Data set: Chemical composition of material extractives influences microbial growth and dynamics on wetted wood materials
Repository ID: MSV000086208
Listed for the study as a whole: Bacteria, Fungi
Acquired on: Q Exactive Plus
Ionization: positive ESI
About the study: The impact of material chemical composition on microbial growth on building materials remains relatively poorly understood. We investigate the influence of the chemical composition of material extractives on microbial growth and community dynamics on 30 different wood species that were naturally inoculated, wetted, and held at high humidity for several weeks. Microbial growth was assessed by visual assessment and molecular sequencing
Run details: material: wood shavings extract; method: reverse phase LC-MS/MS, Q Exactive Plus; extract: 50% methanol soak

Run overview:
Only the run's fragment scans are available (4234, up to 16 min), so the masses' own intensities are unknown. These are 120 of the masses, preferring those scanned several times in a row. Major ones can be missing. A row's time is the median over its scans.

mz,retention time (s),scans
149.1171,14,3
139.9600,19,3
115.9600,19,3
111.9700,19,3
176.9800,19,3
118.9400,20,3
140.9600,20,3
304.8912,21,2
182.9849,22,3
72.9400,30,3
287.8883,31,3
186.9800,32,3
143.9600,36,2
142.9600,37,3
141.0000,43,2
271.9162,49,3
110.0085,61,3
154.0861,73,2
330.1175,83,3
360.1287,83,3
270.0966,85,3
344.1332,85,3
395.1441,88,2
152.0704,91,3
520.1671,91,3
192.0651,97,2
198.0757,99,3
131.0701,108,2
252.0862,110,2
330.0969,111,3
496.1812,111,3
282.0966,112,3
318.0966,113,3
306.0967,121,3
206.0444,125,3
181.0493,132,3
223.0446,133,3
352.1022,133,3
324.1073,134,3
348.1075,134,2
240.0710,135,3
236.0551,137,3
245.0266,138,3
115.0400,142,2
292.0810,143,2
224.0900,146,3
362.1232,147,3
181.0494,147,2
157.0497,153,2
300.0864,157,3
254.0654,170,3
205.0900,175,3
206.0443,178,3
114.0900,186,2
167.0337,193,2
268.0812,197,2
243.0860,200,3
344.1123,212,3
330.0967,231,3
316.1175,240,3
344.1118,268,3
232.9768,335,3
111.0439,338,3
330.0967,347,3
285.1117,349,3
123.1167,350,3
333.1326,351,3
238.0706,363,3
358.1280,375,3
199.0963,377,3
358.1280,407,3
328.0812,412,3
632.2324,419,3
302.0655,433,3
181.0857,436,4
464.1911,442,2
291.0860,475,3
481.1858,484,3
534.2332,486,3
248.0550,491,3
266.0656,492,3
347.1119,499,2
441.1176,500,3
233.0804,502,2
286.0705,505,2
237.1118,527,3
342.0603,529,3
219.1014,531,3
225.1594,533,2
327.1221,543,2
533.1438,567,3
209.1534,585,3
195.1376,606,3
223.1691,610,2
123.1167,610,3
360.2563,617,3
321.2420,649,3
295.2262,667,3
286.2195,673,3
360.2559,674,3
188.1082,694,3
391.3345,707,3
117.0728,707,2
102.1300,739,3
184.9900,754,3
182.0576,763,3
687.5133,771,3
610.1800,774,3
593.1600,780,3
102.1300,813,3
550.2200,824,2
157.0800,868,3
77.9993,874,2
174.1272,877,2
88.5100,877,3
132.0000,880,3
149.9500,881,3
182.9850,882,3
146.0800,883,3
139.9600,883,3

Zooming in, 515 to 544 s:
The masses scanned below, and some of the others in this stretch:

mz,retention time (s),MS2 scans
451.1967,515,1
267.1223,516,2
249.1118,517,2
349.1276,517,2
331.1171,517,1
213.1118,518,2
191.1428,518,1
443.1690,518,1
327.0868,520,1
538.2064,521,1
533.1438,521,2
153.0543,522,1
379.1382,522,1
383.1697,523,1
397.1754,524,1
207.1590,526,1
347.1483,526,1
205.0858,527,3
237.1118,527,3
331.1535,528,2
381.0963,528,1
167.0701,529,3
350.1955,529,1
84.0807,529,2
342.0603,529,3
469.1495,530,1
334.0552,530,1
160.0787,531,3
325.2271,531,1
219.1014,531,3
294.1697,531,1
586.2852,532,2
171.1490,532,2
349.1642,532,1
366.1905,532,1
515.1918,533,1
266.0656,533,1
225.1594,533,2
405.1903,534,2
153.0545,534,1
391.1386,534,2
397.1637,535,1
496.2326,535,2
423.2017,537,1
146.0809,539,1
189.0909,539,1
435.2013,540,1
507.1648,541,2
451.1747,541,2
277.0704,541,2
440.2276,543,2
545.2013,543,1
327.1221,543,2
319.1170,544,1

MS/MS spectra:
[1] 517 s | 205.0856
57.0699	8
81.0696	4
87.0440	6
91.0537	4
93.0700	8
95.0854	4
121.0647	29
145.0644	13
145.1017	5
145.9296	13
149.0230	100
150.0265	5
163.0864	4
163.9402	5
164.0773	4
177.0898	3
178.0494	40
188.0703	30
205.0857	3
Composition C12H13O3+; not identified further. This scan alone may not settle the call. Confidence 0.96.
Possible structures for C12H12O3 [M+H]+ (probability):
3-(acetoxymethyl)-6-methylbenzofuran, CC(=O)OCc1coc2cc(C)ccc12 (0.18)
1-(1-benzofuran-3-yl)ethyl acetate, CC(=O)OC(C)c1coc2ccccc12 (0.03)
other (0.79)
Assigned peaks:
57.0699 = C4H9+ loss of C8H4O3
87.0440 = C4H7O2+ loss of C8H6O
93.0700 = C7H9+ loss of C5H4O3
121.0647 = C8H9O+ loss of C4H4O2
145.0644 = C10H9O+ loss of C2H4O2
149.0230 = C8H5O3+ loss of C4H8
205.0857 = C12H13O3+ (precursor)

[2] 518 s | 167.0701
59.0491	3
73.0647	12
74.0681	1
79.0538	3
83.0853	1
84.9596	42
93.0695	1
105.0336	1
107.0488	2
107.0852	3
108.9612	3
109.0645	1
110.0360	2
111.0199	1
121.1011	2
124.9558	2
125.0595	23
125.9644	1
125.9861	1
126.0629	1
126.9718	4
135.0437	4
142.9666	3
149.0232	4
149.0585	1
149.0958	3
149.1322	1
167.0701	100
C9H11O3+; most likely C9H10O3 as [M+H]+. No structure assigned.

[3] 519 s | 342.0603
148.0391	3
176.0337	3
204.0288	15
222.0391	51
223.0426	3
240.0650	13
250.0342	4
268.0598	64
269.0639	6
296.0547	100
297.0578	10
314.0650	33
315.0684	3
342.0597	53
Level 3: C17H11NO7 | [M+H]+ | c1(C(=O)O)cc2cc(O)c(O)cc2c(C(=O)c2ccc(O)c(O)c2)n1 or isomer.
Assigned peaks:
148.0391 = C8H6NO2+ loss of C9H6O5
176.0337 = C9H6NO3+ loss of C8H6O4
222.0391 = C10H8NO5+ loss of C7H4O2
240.0650 = C14H10NO3+ loss of C3H2O4
250.0342 = C11H8NO6+ loss of C6H4O
268.0598 = C15H10NO4+ loss of C2H2O3
296.0547 = C16H10NO5+ loss of CH2O2
314.0650 = C16H12NO6+ loss of CO
342.0597 = C17H12NO7+ (precursor)

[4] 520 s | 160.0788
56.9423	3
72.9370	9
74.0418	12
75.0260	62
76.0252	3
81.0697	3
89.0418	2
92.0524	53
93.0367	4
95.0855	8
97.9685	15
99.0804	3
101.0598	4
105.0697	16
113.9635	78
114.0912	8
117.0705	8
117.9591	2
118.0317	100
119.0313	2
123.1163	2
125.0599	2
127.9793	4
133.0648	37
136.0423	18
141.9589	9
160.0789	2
Losses from the precursor: C3H6 to 118.0317. Low-mass fragments fit 95.0855 C7H11+. No formula scored well. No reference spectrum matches.

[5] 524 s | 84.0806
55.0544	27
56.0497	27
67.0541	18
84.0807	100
C5H10N+; most likely C5H9N as [M+H]+. No structure assigned. Confidence 0.80.
Possible structures for C5H9N [M+H]+ (probability):
1,2,3,6-Tetrahydropyridine, C1=CCNCC1 (0.14)
2-methyl-1-pyrroline, CC1=NCCC1 (0.03)
other (0.83)
Assigned peaks:
55.0544 = C4H7+ loss of CH3N
56.0497 = C3H6N+ loss of C2H4
67.0541 = C5H7+ loss of NH3
84.0807 = C5H10N+ (precursor)

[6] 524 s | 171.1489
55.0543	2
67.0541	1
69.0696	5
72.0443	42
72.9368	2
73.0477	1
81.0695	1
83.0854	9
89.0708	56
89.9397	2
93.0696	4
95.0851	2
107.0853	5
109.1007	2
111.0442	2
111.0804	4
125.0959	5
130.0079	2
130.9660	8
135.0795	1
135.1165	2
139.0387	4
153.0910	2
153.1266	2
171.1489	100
[M+H]+ of C9H18N2O; a weak lead is 3-Cyclohexyl-1,1-dimethylurea, CN(C)C(=O)NC1CCCCC1 or something close to it. Confidence 0.55.
Possible structures for C9H18N2O [M+H]+ (probability):
3-Cyclohexyl-1,1-dimethylurea, CN(C)C(=O)NC1CCCCC1 (0.32)
other (0.68)
Assigned peaks:
69.0696 = C5H9+ loss of C4H10N2O
72.0443 = C3H6NO+ loss of C6H13N
83.0854 = C6H11+ loss of C3H8N2O
89.0708 = C3H9N2O+ loss of C6H10
93.0696 = C7H9+
107.0853 = C8H11+
111.0804 = C7H11O+ loss of C2H8N2
125.0959 = C8H13O+ loss of CH6N2
171.1489 = C9H19N2O+ (precursor)

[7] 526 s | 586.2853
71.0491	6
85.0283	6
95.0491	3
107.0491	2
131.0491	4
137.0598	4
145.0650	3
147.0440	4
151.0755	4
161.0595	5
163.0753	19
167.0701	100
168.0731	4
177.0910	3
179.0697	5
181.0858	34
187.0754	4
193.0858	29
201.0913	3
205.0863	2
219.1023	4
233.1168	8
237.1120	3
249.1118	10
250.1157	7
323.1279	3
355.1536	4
[M+NH4]+ of C28H40O12; a weak lead is COc1cc(CC(CO)C(COC2OC(C)C(O)C(O)C2O)Cc2cc(OC)c(O)c(OC)c2)cc(OC)c1O or something close to it. Confidence 0.52. Likely class: Lignan glycosides.
Possible structures for C28H40O12 [M+NH4]+ (probability):
COc1cc(CC(CO)C(COC2OC(C)C(O)C(O)C2O)Cc2cc(OC)c(O)c(OC)c2)cc(OC)c1O (0.35)
other (0.65)
Assigned peaks:
71.0491 = C4H7O+
85.0283 = C4H5O2+
131.0491 = C9H7O+
161.0595 = C10H9O2+
163.0753 = C10H11O2+
167.0701 = C9H11O3+
179.0697 = C10H11O3+
181.0858 = C10H13O3+
193.0858 = C11H13O3+
233.1168 = C14H17O3+
249.1118 = C14H17O4+

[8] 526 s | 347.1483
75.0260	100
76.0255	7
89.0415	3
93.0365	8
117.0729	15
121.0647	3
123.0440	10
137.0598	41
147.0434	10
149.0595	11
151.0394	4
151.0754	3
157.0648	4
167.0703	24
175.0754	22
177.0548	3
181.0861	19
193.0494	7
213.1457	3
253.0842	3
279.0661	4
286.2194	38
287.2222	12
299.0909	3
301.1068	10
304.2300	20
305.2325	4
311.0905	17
Ion formula probably C19H23O6+. Some main peaks are unassigned, so the spectrum may be mixed.

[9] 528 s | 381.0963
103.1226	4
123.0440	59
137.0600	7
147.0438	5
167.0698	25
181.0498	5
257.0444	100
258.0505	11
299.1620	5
Candidate ion formulas, none certain: C21H17O7+, score 0.86. The first would be C21H16O7 as [M+H]+. Assuming C21H17O7+: fragments: 257.0444 C14H9O5+, 181.0498 C9H9O4+, 167.0698 C9H11O3+, 147.0438 C9H7O2+, 137.0600 C8H9O2+, 123.0440 C7H7O2+. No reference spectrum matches.

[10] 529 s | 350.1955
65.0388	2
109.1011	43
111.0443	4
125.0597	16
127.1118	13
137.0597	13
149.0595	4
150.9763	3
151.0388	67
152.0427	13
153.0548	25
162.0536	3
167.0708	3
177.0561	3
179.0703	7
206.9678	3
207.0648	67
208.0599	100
Candidate ion formulas, none certain: C19H28NO5+, score 0.84. Assuming C19H28NO5+: assigned product ions: 208.0599 C10H10NO4+, 207.0648 C11H11O4+, 179.0703 C10H11O3+, 153.0548 C8H9O3+, 151.0388 C8H7O3+, 137.0597 C8H9O2+, 127.1118 C8H15O+, 125.0597 C7H9O2+, 111.0443 C6H7O2+, 109.1011 C8H13+. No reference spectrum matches.

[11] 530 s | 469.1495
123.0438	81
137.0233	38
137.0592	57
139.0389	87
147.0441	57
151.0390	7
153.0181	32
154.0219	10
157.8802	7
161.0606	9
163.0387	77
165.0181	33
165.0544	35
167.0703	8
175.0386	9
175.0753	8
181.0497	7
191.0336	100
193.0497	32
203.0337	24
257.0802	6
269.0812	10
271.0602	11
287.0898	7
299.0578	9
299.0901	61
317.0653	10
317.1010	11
C25H25O9+; most likely C25H24O9 as [M+H]+. No structure assigned. Confidence 0.93. Likely class: Flavonoids.
Assigned peaks:
123.0438 = C7H7O2+
137.0233 = C7H5O3+
137.0592 = C8H9O2+
139.0389 = C7H7O3+
147.0441 = C9H7O2+
151.0390 = C8H7O3+
153.0181 = C7H5O4+
163.0387 = C9H7O3+
165.0181 = C8H5O4+
165.0544 = C9H9O3+
167.0703 = C9H11O3+
175.0386 = C10H7O3+
175.0753 = C11H11O2+
181.0497 = C9H9O4+
191.0336 = C10H7O4+
193.0497 = C10H9O4+
203.0337 = C11H7O4+
257.0802 = C15H13O4+
269.0812 = C16H13O4+
271.0602 = C15H11O5+ loss of C10H14O4
287.0898 = C16H15O5+ loss of C9H10O4
299.0901 = C17H15O5+ loss of C8H10O4
317.0653 = C16H13O7+ loss of C9H12O2
317.1010 = C17H17O6+ loss of C8H8O3

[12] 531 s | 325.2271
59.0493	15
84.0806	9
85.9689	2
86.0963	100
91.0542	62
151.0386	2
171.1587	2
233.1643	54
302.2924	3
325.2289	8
Composition C21H29N2O+; not identified further. Confidence 1.00. Likely class: Carboxylic acids and derivatives.
Assigned peaks:
59.0493 = C3H7O+
84.0806 = C5H10N+
86.0963 = C5H12N+
91.0542 = C7H7+
233.1643 = C14H21N2O+ loss of C7H8
325.2289 = C21H29N2O+ (precursor)

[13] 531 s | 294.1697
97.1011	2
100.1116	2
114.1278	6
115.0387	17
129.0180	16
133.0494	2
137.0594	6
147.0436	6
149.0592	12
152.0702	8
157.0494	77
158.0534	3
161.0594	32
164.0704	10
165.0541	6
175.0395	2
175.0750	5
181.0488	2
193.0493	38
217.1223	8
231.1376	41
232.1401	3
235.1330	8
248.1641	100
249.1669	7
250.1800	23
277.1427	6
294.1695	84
Composition C16H24NO4+; not identified further. Confidence 1.00.
Assigned peaks:
114.1278 = C7H16N+ loss of C9H8O4
115.0387 = C5H7O3+ loss of C11H17NO
129.0180 = C5H5O4+ loss of C11H19N
137.0594 = C8H9O2+ loss of C8H15NO2
147.0436 = C9H7O2+ loss of C7H17NO2
149.0592 = C9H9O2+ loss of C7H15NO2
152.0702 = C8H10NO2+ loss of C8H14O2
157.0494 = C7H9O4+ loss of C9H15N
161.0594 = C10H9O2+ loss of C6H15NO2
164.0704 = C9H10NO2+ loss of C7H14O2
165.0541 = C9H9O3+ loss of C7H15NO
175.0750 = C11H11O2+ loss of C5H13NO2
193.0493 = C10H9O4+ loss of C6H15N
217.1223 = C14H17O2+ loss of C2H7NO2
231.1376 = C15H19O2+ loss of CH5NO2
235.1330 = C14H19O3+ loss of C2H5NO
248.1641 = C15H22NO2+ loss of CH2O2
250.1800 = C15H24NO2+ loss of CO2
277.1427 = C16H21O4+ loss of NH3
294.1695 = C16H24NO4+ (precursor)

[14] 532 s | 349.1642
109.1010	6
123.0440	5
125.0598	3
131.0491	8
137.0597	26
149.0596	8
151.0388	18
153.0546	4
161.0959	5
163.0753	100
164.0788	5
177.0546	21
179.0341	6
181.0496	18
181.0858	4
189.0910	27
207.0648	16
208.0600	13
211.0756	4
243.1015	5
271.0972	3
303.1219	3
C19H25O6+; most likely C19H24O6 as [M+H]+. No structure assigned. Confidence 0.79.
Assigned peaks:
109.1010 = C8H13+
123.0440 = C7H7O2+
131.0491 = C9H7O+
137.0597 = C8H9O2+
149.0596 = C9H9O2+
151.0388 = C8H7O3+ loss of C11H18O3
153.0546 = C8H9O3+ loss of C11H16O3
161.0959 = C11H13O+ loss of C8H12O5
163.0753 = C10H11O2+ loss of C9H14O4
177.0546 = C10H9O3+ loss of C9H16O3
179.0341 = C9H7O4+ loss of C10H18O2
181.0496 = C9H9O4+ loss of C10H16O2
189.0910 = C12H13O2+ loss of C7H12O4
207.0648 = C11H11O4+ loss of C8H14O2
243.1015 = C15H15O3+ loss of C4H10O3

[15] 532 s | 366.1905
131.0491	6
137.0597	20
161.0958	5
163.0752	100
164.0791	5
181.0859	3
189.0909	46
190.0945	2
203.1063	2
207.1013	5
C19H28NO6+; most likely C19H24O6 as [M+NH4]+. No structure assigned. Confidence 0.97.
Assigned peaks:
131.0491 = C9H7O+
137.0597 = C8H9O2+
161.0958 = C11H13O+
163.0752 = C10H11O2+
189.0909 = C12H13O2+ loss of C7H15NO4
207.1013 = C12H15O3+ loss of C7H13NO3

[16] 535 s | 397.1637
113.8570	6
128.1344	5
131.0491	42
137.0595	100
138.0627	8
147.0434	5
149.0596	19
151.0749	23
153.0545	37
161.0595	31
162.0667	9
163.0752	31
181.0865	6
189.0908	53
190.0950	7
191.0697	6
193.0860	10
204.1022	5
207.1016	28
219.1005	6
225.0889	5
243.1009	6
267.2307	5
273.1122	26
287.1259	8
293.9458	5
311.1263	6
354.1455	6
The ion is best explained as C23H25O6+.
Assigned peaks:
131.0491 = C9H7O+
137.0595 = C8H9O2+
147.0434 = C9H7O2+
149.0596 = C9H9O2+
151.0749 = C9H11O2+
153.0545 = C8H9O3+
161.0595 = C10H9O2+
163.0752 = C10H11O2+
181.0865 = C10H13O3+
189.0908 = C12H13O2+
191.0697 = C11H11O3+
193.0860 = C11H13O3+
207.1016 = C12H15O3+ loss of C11H10O3
219.1005 = C13H15O3+ loss of C10H10O3
243.1009 = C15H15O3+ loss of C8H10O3
273.1122 = C16H17O4+ loss of C7H8O2
287.1259 = C17H19O4+ loss of C6H6O2
311.1263 = C19H19O4+ loss of C4H6O2

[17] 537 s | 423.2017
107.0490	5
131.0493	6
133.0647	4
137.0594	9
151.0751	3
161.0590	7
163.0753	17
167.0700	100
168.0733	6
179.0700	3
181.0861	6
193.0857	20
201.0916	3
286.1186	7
Tentatively 5,5'-Dimethoxysecoisolariciresinol, COc1cc(CC(CO)C(CO)Cc2cc(OC)c(O)c(OC)c2)cc(OC)c1O (C22H30O8, [M+H]+). Confidence 0.55. Likely class: Dibenzylbutane lignans.
Possible structures for C22H30O8 [M+H]+ (probability):
5,5'-Dimethoxysecoisolariciresinol, COc1cc(CC(CO)C(CO)Cc2cc(OC)c(O)c(OC)c2)cc(OC)c1O (0.55)
COc1cc(CC(O)C(O)CC(O)CCc2cc(OC)c(O)c(OC)c2)ccc1O (0.04)
other (0.41)
Assigned peaks:
107.0490 = C7H7O+
131.0493 = C9H7O+
133.0647 = C9H9O+
137.0594 = C8H9O2+
161.0590 = C10H9O2+
163.0753 = C10H11O2+
167.0700 = C9H11O3+
181.0861 = C10H13O3+
193.0857 = C11H13O3+

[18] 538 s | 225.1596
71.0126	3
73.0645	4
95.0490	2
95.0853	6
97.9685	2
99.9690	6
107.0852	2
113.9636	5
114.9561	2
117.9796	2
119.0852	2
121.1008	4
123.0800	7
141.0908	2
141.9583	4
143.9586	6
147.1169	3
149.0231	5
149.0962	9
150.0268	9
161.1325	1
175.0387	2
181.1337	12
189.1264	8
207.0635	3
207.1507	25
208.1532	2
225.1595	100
C12H21N2O2+; most likely C12H20N2O2 as [M+H]+. No structure assigned.

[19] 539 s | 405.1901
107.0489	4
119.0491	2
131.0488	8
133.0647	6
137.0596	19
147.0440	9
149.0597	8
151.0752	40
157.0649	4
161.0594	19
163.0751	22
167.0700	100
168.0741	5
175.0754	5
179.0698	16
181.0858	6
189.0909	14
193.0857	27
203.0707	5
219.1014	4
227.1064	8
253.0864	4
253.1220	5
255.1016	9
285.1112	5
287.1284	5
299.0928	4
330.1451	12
Elutes with scan 17, and together they fit one molecule, C22H30O8, as [M+H]+ there and [M+H-H2O]+ here. So this ion is probably C22H29O7+.
Assigned peaks:
107.0489 = C7H7O+
131.0488 = C9H7O+
133.0647 = C9H9O+
137.0596 = C8H9O2+
147.0440 = C9H7O2+
149.0597 = C9H9O2+
151.0752 = C9H11O2+
157.0649 = C11H9O+
161.0594 = C10H9O2+
163.0751 = C10H11O2+
167.0700 = C9H11O3+
175.0754 = C11H11O2+
179.0698 = C10H11O3+
181.0858 = C10H13O3+
189.0909 = C12H13O2+
193.0857 = C11H13O3+
203.0707 = C12H11O3+
227.1064 = C15H15O2+ loss of C7H14O5
253.1220 = C17H17O2+ loss of C5H12O5
255.1016 = C16H15O3+ loss of C6H14O4
285.1112 = C17H17O4+ loss of C5H12O3
287.1284 = C17H19O4+ loss of C5H10O3
330.1451 = C19H22O5+•

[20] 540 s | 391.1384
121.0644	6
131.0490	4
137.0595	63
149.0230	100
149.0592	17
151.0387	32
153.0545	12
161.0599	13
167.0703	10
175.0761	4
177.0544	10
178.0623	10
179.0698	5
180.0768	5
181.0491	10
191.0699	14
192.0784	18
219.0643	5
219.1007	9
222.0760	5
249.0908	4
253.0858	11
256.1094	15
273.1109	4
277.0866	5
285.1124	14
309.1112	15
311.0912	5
C20H23O8+; most likely C20H22O8 as [M+H]+. No structure assigned. Confidence 0.96.
Assigned peaks:
121.0644 = C8H9O+
131.0490 = C9H7O+
137.0595 = C8H9O2+
149.0230 = C8H5O3+
149.0592 = C9H9O2+
151.0387 = C8H7O3+
153.0545 = C8H9O3+
161.0599 = C10H9O2+
167.0703 = C9H11O3+
177.0544 = C10H9O3+
179.0698 = C10H11O3+
181.0491 = C9H9O4+
191.0699 = C11H11O3+
192.0784 = C11H12O3+•
219.0643 = C12H11O4+ loss of C8H12O4
219.1007 = C13H15O3+ loss of C7H8O5
249.0908 = C17H13O2+
253.0858 = C16H13O3+ loss of C4H10O5
256.1094 = C16H16O3+•
273.1109 = C16H17O4+ loss of C4H6O4
277.0866 = C18H13O3+
285.1124 = C17H17O4+ loss of C3H6O4
309.1112 = C19H17O4+
311.0912 = C18H15O5+

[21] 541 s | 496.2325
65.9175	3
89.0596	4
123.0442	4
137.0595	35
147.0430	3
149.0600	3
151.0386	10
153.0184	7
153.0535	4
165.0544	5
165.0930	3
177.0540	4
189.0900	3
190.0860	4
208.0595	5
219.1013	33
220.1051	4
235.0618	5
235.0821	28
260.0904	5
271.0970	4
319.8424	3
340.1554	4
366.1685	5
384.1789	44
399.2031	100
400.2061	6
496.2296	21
Candidate ion formulas, none certain: C28H34NO7+, score 0.83. Assuming C28H34NO7+: assigned ions: 384.1789 C22H26NO5+, 366.1685 C22H24NO4+, 340.1554 C20H22NO4+, 271.0970 C16H15O4+, 260.0904 C14H14NO4+, 235.0821 C9H15O7+, 219.1013 C13H15O3+, 208.0595 C10H10NO4+, 177.0540 C10H9O3+, 165.0544 C9H9O3+, 153.0184 C7H5O4+, 151.0386 C8H7O3+, 137.0595 C8H9O2+. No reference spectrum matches.

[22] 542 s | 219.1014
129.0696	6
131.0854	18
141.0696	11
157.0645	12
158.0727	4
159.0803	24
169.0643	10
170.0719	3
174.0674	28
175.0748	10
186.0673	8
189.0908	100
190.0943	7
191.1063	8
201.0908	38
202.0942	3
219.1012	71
Composition C13H15O3+; not identified further. Confidence 1.00.
Assigned peaks:
129.0696 = C10H9+ loss of C3H6O3
131.0854 = C10H11+ loss of C3H4O3
141.0696 = C11H9+ loss of C2H6O3
157.0645 = C11H9O+ loss of C2H6O2
159.0803 = C11H11O+ loss of C2H4O2
169.0643 = C12H9O+
174.0674 = C11H10O2+•
175.0748 = C11H11O2+ loss of C2H4O
189.0908 = C12H13O2+ loss of CH2O
191.1063 = C12H15O2+ loss of CO
201.0908 = C13H13O2+ loss of H2O
219.1012 = C13H15O3+ (precursor)

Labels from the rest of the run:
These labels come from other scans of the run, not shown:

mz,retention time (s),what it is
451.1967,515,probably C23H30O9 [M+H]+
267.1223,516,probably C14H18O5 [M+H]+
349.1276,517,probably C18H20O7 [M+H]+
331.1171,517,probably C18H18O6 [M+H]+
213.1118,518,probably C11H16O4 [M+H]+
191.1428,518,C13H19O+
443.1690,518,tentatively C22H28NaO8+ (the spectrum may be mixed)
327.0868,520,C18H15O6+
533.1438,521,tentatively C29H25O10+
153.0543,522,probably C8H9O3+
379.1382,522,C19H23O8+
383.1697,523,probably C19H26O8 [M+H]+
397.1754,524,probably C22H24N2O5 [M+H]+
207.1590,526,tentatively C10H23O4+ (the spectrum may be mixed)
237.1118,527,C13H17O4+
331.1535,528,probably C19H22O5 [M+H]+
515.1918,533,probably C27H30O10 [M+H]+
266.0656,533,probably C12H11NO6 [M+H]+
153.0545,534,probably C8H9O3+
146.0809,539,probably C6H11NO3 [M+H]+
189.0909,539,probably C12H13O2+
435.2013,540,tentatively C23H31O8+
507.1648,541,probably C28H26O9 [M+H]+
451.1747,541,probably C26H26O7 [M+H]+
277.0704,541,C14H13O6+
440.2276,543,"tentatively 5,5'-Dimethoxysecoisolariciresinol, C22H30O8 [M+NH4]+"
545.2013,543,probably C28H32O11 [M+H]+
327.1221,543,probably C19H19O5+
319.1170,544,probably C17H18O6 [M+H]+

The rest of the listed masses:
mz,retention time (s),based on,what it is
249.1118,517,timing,probably [M+H-H2O]+ of the molecule that gives 267.1223 (C14H18O5)
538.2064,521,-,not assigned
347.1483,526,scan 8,tentatively C19H23O6+ (the spectrum may be mixed)
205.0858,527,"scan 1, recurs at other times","probably C12H13O3+ (perhaps background, or a peak's tail)"
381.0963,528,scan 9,not assigned
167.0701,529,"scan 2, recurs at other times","probably C9H10O3 [M+H]+ (perhaps background, or a peak's tail)"
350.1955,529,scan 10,not assigned
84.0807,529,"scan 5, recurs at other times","probably C5H9N [M+H]+ (perhaps background, or a peak's tail)"
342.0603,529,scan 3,"tentatively O=C(O)c1cc2cc(O)c(O)cc2c(C(=O)c2ccc(O)c(O)c2)n1 or an isomer, C17H11NO7 [M+H]+"
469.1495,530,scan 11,probably C25H24O9 [M+H]+
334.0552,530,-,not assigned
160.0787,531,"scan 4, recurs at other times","not assigned (perhaps background, or a peak's tail)"
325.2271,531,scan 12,C21H29N2O+
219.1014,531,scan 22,C13H15O3+
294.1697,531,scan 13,C16H24NO4+
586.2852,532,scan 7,"tentatively COc1cc(CC(CO)C(COC2OC(C)C(O)C(O)C2O)Cc2cc(OC)c(O)c(OC)c2)cc(OC)c1O or an isomer, C28H40O12 [M+NH4]+"
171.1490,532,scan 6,"tentatively 3-Cyclohexyl-1,1-dimethylurea or an isomer, C9H18N2O [M+H]+"
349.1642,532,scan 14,probably C19H24O6 [M+H]+
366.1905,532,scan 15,probably C19H24O6 [M+NH4]+
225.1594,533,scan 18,probably C12H20N2O2 [M+H]+
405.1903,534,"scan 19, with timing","probably [M+H-H2O]+ of the molecule that gives 423.2017 (tentatively 5,5'-Dimethoxysecoisolariciresinol)"
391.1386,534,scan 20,probably C20H22O8 [M+H]+
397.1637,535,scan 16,C23H25O6+
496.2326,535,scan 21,not assigned
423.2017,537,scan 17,"tentatively 5,5'-Dimethoxysecoisolariciresinol, C22H30O8 [M+H]+"

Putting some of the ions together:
- At 516 s, 2 masses probably come from one molecule, C14H18O5: 267.1223 [M+H]+ and 249.1118 [M+H-H2O]+.
- At 537 s, 2 masses probably come from one molecule, tentatively 5,5'-Dimethoxysecoisolariciresinol (C22H30O8): 423.2017 [M+H]+ and 405.1903 [M+H-H2O]+.